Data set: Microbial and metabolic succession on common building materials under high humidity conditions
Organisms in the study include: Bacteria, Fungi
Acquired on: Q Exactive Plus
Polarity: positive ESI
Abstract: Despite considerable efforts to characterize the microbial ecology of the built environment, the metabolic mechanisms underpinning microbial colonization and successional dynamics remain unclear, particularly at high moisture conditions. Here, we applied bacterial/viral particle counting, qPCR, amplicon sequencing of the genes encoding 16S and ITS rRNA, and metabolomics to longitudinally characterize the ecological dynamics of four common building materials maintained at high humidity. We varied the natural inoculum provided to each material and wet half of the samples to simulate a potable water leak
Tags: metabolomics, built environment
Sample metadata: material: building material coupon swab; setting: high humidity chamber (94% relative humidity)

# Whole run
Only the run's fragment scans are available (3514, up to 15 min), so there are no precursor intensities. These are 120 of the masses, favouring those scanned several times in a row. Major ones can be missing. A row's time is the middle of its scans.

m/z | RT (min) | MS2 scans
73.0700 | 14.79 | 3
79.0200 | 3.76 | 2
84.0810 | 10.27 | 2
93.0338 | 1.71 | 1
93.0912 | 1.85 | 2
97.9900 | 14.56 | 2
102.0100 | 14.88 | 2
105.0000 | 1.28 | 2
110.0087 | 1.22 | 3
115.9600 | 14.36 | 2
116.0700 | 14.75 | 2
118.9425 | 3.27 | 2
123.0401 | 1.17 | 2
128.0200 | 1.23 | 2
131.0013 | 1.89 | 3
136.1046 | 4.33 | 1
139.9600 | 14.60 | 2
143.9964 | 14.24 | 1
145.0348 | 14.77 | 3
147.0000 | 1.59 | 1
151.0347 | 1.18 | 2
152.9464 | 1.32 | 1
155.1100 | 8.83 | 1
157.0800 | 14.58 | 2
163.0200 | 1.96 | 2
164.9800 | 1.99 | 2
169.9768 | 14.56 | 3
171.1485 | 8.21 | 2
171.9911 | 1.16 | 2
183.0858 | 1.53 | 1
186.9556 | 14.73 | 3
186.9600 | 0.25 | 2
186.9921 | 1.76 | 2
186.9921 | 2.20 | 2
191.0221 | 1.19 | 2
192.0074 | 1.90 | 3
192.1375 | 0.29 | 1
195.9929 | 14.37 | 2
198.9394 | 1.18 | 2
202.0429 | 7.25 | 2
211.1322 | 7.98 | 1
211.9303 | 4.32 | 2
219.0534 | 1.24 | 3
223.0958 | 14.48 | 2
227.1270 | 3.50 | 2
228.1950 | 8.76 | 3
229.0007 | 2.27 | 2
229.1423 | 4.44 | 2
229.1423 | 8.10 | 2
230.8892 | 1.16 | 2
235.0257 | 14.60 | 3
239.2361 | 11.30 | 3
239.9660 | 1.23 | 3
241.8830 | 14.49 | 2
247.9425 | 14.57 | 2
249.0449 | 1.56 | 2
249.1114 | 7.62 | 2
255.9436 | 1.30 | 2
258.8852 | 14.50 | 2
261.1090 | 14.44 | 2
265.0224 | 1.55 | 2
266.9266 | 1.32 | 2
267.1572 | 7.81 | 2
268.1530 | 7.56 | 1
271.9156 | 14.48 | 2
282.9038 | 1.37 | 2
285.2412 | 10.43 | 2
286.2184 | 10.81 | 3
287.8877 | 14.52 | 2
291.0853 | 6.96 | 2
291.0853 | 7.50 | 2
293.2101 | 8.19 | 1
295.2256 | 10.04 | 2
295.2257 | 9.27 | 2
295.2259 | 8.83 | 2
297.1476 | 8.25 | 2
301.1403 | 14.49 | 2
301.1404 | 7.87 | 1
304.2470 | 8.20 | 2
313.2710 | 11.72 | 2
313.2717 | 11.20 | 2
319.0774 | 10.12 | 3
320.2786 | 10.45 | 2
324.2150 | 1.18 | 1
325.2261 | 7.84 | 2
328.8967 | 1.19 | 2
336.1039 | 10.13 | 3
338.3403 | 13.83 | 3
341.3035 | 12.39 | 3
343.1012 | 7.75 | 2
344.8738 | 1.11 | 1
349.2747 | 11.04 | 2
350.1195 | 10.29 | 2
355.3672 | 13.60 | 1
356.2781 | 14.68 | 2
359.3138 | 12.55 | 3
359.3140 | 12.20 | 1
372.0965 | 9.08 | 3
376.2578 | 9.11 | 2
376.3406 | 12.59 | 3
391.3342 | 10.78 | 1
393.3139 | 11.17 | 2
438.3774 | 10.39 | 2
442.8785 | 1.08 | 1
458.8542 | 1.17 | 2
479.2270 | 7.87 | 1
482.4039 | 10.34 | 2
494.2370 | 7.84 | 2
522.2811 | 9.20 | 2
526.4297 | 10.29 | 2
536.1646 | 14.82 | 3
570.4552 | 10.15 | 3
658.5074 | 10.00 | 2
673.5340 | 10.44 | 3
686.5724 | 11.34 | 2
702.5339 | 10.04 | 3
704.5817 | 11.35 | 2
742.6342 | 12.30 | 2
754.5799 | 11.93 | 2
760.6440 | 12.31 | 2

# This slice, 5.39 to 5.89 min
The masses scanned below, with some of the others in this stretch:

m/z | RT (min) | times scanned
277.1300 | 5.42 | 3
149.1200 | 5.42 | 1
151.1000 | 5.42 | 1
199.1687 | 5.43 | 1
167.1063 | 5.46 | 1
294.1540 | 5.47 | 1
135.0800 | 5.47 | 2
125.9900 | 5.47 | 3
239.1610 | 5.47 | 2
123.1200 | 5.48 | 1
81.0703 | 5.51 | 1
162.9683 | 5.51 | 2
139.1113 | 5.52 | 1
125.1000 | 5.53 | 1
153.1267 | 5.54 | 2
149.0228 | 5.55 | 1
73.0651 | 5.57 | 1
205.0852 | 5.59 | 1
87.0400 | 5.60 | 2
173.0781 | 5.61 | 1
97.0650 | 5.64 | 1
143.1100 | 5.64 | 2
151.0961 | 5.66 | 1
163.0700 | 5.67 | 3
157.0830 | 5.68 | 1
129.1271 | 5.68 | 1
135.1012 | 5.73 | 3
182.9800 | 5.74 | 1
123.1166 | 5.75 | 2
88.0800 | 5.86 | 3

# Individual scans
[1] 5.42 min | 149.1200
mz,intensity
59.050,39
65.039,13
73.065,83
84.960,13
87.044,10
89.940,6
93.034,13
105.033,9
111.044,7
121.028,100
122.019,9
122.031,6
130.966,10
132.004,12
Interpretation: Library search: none. Formula: undetermined.

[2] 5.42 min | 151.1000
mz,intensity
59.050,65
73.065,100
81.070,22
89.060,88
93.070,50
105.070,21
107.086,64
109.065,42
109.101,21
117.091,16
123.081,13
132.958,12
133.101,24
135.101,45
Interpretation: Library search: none. Formula: undetermined. By mass alone: 109.101 C8H13+, 107.086 C8H11+, 105.070 C8H9+, 93.070 C7H9+, 81.070 C6H9+.

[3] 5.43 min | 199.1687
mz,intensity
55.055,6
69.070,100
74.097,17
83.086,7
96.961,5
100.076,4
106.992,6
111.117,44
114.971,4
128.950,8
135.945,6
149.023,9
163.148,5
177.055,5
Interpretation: Likely formula C12H22O2 ([M+H]+, ion C12H23O2+).
Peaks: 55.055: C4H7+; 69.070: C5H9+; 83.086: C6H11+; 111.117: C8H15+ loss of C4H8O2; 163.148: C12H19+ loss of 2 H2O

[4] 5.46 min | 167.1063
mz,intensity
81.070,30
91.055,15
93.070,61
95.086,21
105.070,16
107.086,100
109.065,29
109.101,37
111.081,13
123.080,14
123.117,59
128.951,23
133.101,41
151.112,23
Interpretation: Likely formula C10H14O2 ([M+H]+, ion C10H15O2+).
Peaks: 81.070: C6H9+ loss of C4H6O2; 91.055: C7H7+ loss of C3H8O2; 93.070: C7H9+ loss of C3H6O2; 95.086: C7H11+ loss of C3H4O2; 105.070: C8H9+ loss of C2H6O2; 107.086: C8H11+ loss of C2H4O2; 109.065: C7H9O+ loss of C3H6O; 109.101: C8H13+ loss of C2H2O2; 111.081: C7H11O+ loss of C3H4O; 123.080: C8H11O+ loss of C2H4O; 123.117: C9H15+ loss of CO2
Structure candidates for C10H14O2 [M+H]+, most likely first: Nepetalactone, CC1=COC(=O)C2C(C)CCC12 7%; Wine lactone, CC1=CC2OC(=O)C(C)C2CC1 4%; something else 89%

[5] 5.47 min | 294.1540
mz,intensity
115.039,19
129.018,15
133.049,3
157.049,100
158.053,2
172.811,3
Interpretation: [M+NH4]+ of C12H20O7, probably Triethyl citrate, CCOC(=O)CC(O)(CC(=O)OCC)C(=O)OCC. Likely class: Carboxylic acids and derivatives.
Peaks: 115.039: C5H7O3+; 129.018: C5H5O4+; 157.049: C7H9O4+
Structure candidates for C12H20O7 [M+NH4]+, most likely first: Triethyl citrate, CCOC(=O)CC(O)(CC(=O)OCC)C(=O)OCC 88%; something else 12%

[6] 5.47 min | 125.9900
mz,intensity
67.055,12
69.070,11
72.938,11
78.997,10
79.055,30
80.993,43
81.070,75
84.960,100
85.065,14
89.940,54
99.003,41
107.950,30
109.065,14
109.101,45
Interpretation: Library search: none. Formula: undetermined.

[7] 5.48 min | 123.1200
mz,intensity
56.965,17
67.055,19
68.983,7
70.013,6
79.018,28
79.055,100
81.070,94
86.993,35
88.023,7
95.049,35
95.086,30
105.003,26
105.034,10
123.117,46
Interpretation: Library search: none. Formula: undetermined.

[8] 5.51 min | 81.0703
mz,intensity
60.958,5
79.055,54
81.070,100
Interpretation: Ion formula C6H9+; adduct and structure open. A better scan would help confirm this.

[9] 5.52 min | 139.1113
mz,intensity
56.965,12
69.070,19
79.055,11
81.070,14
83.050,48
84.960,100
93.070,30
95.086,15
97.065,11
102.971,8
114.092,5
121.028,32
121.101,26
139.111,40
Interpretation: Ion formula C9H15O+; adduct and structure open.
Peaks: 69.070: C5H9+ loss of C4H6O; 79.055: C6H7+ loss of C3H8O; 81.070: C6H9+ loss of C3H6O; 83.050: C5H7O+ loss of C4H8; 93.070: C7H9+ loss of C2H6O; 95.086: C7H11+ loss of C2H4O; 97.065: C6H9O+ loss of C3H6; 121.101: C9H13+ loss of H2O; 139.111: precursor
Structure candidates for C9H14O [M+H]+, most likely first: Trans,cis-2,6-Nonadienal, CCC=CCCC=CC=O 14%; 7-methyloct-6-en-1-yn-3-ol, C#CC(O)CCC=C(C)C 5%; CC(C)C1C=CC(=O)CC1 5%; something else 76%

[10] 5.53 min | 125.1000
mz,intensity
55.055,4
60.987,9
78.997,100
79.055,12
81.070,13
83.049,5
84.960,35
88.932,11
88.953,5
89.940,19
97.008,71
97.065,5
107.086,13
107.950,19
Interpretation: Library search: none. Formula: undetermined.

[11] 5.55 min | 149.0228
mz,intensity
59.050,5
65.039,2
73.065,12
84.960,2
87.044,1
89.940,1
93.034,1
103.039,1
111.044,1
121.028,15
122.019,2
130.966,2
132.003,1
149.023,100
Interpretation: Ion formula C8H5O3+; adduct and structure open. A better scan would help confirm this.

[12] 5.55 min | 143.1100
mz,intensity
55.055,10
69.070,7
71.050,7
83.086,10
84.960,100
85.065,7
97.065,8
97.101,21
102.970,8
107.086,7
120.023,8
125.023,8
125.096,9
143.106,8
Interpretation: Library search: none. Formula: undetermined.

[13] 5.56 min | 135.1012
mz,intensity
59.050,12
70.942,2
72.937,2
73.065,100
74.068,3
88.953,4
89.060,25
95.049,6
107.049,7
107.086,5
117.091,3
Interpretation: [M+H]+ of C6H14O3, probably 2-(2-Ethoxyethoxy)ethanol, CCOCCOCCO. Likely class: Organooxygen compounds.
Peaks: 59.050: C3H7O+ loss of C3H8O2; 73.065: C4H9O+ from *CCOCC; 89.060: C4H9O2+ loss of C2H6O
Structure candidates for C6H14O3 [M+H]+, most likely first: 2-(2-Ethoxyethoxy)ethanol, CCOCCOCCO 80%; something else 20%

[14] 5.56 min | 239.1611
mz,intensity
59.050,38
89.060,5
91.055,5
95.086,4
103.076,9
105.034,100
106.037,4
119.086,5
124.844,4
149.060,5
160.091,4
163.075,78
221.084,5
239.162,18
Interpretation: Ion formula probably C12H24NaO3+. Another ion of the same compound would help confirm this.

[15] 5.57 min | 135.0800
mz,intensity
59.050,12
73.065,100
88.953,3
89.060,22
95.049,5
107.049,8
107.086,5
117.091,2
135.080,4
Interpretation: Ion formula C9H11O+; adduct and structure open.

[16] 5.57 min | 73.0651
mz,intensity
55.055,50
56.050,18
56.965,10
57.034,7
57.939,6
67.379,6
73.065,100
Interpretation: Likely formula C4H8O ([M+H]+, ion C4H9O+). A better scan would help confirm this.
Peaks: 55.055: C4H7+ loss of H2O; 57.034: C3H5O+ loss of CH4; 73.065: precursor
Structure candidates for C4H8O [M+H]+, most likely first: Butanone, CCC(C)=O 28%; 2-methylpropanal, CC(C)C=O 12%; Tetrahydrofuran, C1CCOC1 6%; 3-Buten-1-ol, C=CCCO 5%; Cyclobutanol, OC1CCC1 3%; something else 46%

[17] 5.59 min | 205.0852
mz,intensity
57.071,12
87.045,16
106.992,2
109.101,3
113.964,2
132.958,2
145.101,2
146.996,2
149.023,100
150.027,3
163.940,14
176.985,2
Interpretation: Tentatively Monobutyl phthalate, CCCCOC(=O)c1ccccc1C(=O)O (C12H14O4, [M+H-H2O]+).
Peaks: 57.071: C4H9+; 87.045: C4H7O2+; 149.023: C8H5O3+ loss of C4H8
Structure candidates for C12H14O4 [M+H-H2O]+, most likely first: Monobutyl phthalate, CCCCOC(=O)c1ccccc1C(=O)O 65%; something else 35%

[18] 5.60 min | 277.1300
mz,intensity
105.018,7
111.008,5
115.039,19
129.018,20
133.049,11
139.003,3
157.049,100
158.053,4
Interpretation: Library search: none. Tentative formulas, best first: C13H17N4O3+ 0.08. By mass alone: 115.039 C5H7O3+, 105.018 C3H5O4+.

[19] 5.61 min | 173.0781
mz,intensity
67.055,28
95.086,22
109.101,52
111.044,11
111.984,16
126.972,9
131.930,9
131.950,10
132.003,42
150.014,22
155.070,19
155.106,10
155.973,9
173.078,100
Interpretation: Ion formula C6H14NaO4+; adduct and structure open. Another ion of the same compound would help confirm this.

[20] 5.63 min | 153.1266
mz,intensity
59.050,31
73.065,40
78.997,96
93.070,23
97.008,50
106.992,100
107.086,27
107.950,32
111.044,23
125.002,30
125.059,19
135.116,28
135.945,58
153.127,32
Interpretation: Likely formula C10H16O ([M+H]+, ion C10H17O+). Much of the strong signal is not assigned to this ion.

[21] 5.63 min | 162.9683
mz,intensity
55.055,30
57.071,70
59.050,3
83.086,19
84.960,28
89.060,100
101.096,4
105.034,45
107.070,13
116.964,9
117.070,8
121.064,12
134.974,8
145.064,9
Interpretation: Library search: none. Formula: undetermined.

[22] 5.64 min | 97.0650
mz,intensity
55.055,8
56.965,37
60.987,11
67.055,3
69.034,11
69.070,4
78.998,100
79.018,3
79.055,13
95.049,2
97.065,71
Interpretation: Ion formula probably C6H9O+. A better scan would help confirm this.

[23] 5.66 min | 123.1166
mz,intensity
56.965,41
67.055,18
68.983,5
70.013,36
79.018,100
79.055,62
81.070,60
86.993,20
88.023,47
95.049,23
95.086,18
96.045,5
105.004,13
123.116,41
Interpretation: Ion formula probably C9H15+. Possibly formed in the source. Much of the strong signal is not assigned to this ion.

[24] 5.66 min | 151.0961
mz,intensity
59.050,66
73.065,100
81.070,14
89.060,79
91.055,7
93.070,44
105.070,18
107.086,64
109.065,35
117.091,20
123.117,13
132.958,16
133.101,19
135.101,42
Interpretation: Likely formula C6H14O4 ([M+H]+, ion C6H15O4+).

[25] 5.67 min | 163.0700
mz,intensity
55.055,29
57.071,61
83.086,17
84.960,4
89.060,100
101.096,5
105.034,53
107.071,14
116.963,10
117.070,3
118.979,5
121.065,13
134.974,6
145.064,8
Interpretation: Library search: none. Formula: undetermined. By mass alone: 107.071 C4H11O3+, 89.060 C4H9O2+.

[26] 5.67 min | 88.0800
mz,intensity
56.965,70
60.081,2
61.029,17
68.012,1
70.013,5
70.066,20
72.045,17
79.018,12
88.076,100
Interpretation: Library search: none. Formula: undetermined.

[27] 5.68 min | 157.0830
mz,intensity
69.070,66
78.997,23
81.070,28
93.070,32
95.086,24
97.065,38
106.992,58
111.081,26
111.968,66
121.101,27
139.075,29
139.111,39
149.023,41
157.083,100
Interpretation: Ion formula probably C6H14NaO3+. Another ion of the same compound would help confirm this. Much of the strong signal is not assigned to this ion.

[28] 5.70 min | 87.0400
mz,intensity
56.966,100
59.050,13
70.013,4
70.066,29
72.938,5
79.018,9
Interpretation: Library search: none. Formula: undetermined.

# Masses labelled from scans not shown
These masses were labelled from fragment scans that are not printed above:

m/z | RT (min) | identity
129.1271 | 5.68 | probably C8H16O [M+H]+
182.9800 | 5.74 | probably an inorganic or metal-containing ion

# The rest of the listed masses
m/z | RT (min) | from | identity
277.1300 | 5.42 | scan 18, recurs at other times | no label (perhaps background, or a peak's tail)
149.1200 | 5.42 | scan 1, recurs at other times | no label (perhaps background, or a peak's tail)
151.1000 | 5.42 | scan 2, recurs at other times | no label (perhaps background, or a peak's tail)
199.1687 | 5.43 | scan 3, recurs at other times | probably C12H22O2 [M+H]+ (perhaps background, or a peak's tail)
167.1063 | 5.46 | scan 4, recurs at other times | probably C10H14O2 [M+H]+ (perhaps background, or a peak's tail)
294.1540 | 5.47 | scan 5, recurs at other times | likely Triethyl citrate, C12H20O7 [M+NH4]+, usually a lab contaminant (perhaps background, or a peak's tail)
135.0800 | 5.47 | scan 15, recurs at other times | probably C9H11O+ (perhaps background, or a peak's tail)
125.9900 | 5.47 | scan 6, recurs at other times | no label (perhaps background, or a peak's tail)
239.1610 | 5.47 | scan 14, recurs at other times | tentatively C12H24NaO3+ (perhaps background, or a peak's tail)
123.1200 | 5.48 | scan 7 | no label
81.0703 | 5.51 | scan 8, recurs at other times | probably C6H9+ (perhaps background, or a peak's tail)
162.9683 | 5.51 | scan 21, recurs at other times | no label (perhaps background, or a peak's tail)
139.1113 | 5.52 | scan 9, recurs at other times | C9H15O+ (perhaps background, or a peak's tail)
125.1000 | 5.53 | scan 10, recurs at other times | no label (perhaps background, or a peak's tail)
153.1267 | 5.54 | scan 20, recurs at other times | probably C10H16O [M+H]+ (the spectrum may be mixed) (perhaps background, or a peak's tail)
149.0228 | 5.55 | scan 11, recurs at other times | probably C8H5O3+ (perhaps background, or a peak's tail)
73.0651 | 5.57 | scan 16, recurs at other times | probably C4H8O [M+H]+ (perhaps background, or a peak's tail)
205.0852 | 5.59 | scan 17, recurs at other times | tentatively Monobutyl phthalate, C12H14O4 [M+H-H2O]+, usually a lab contaminant (perhaps background, or a peak's tail)
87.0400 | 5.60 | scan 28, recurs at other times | no label (perhaps background, or a peak's tail)
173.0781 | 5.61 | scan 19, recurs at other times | probably C6H14NaO4+ (perhaps background, or a peak's tail)
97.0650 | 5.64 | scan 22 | tentatively C6H9O+
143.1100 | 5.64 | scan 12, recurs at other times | no label (perhaps background, or a peak's tail)
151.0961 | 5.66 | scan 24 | probably C6H14O4 [M+H]+
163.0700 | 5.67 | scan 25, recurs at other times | no label (perhaps background, or a peak's tail)
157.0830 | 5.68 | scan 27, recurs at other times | tentatively C6H14NaO3+ (the spectrum may be mixed) (perhaps background, or a peak's tail)
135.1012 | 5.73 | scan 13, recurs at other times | likely 2-(2-Ethoxyethoxy)ethanol, C6H14O3 [M+H]+, usually a lab contaminant (perhaps background, or a peak's tail)
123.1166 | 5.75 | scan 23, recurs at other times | tentatively C9H15+ (the spectrum may be mixed) (perhaps background, or a peak's tail)
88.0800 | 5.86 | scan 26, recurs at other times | no label (perhaps background, or a peak's tail)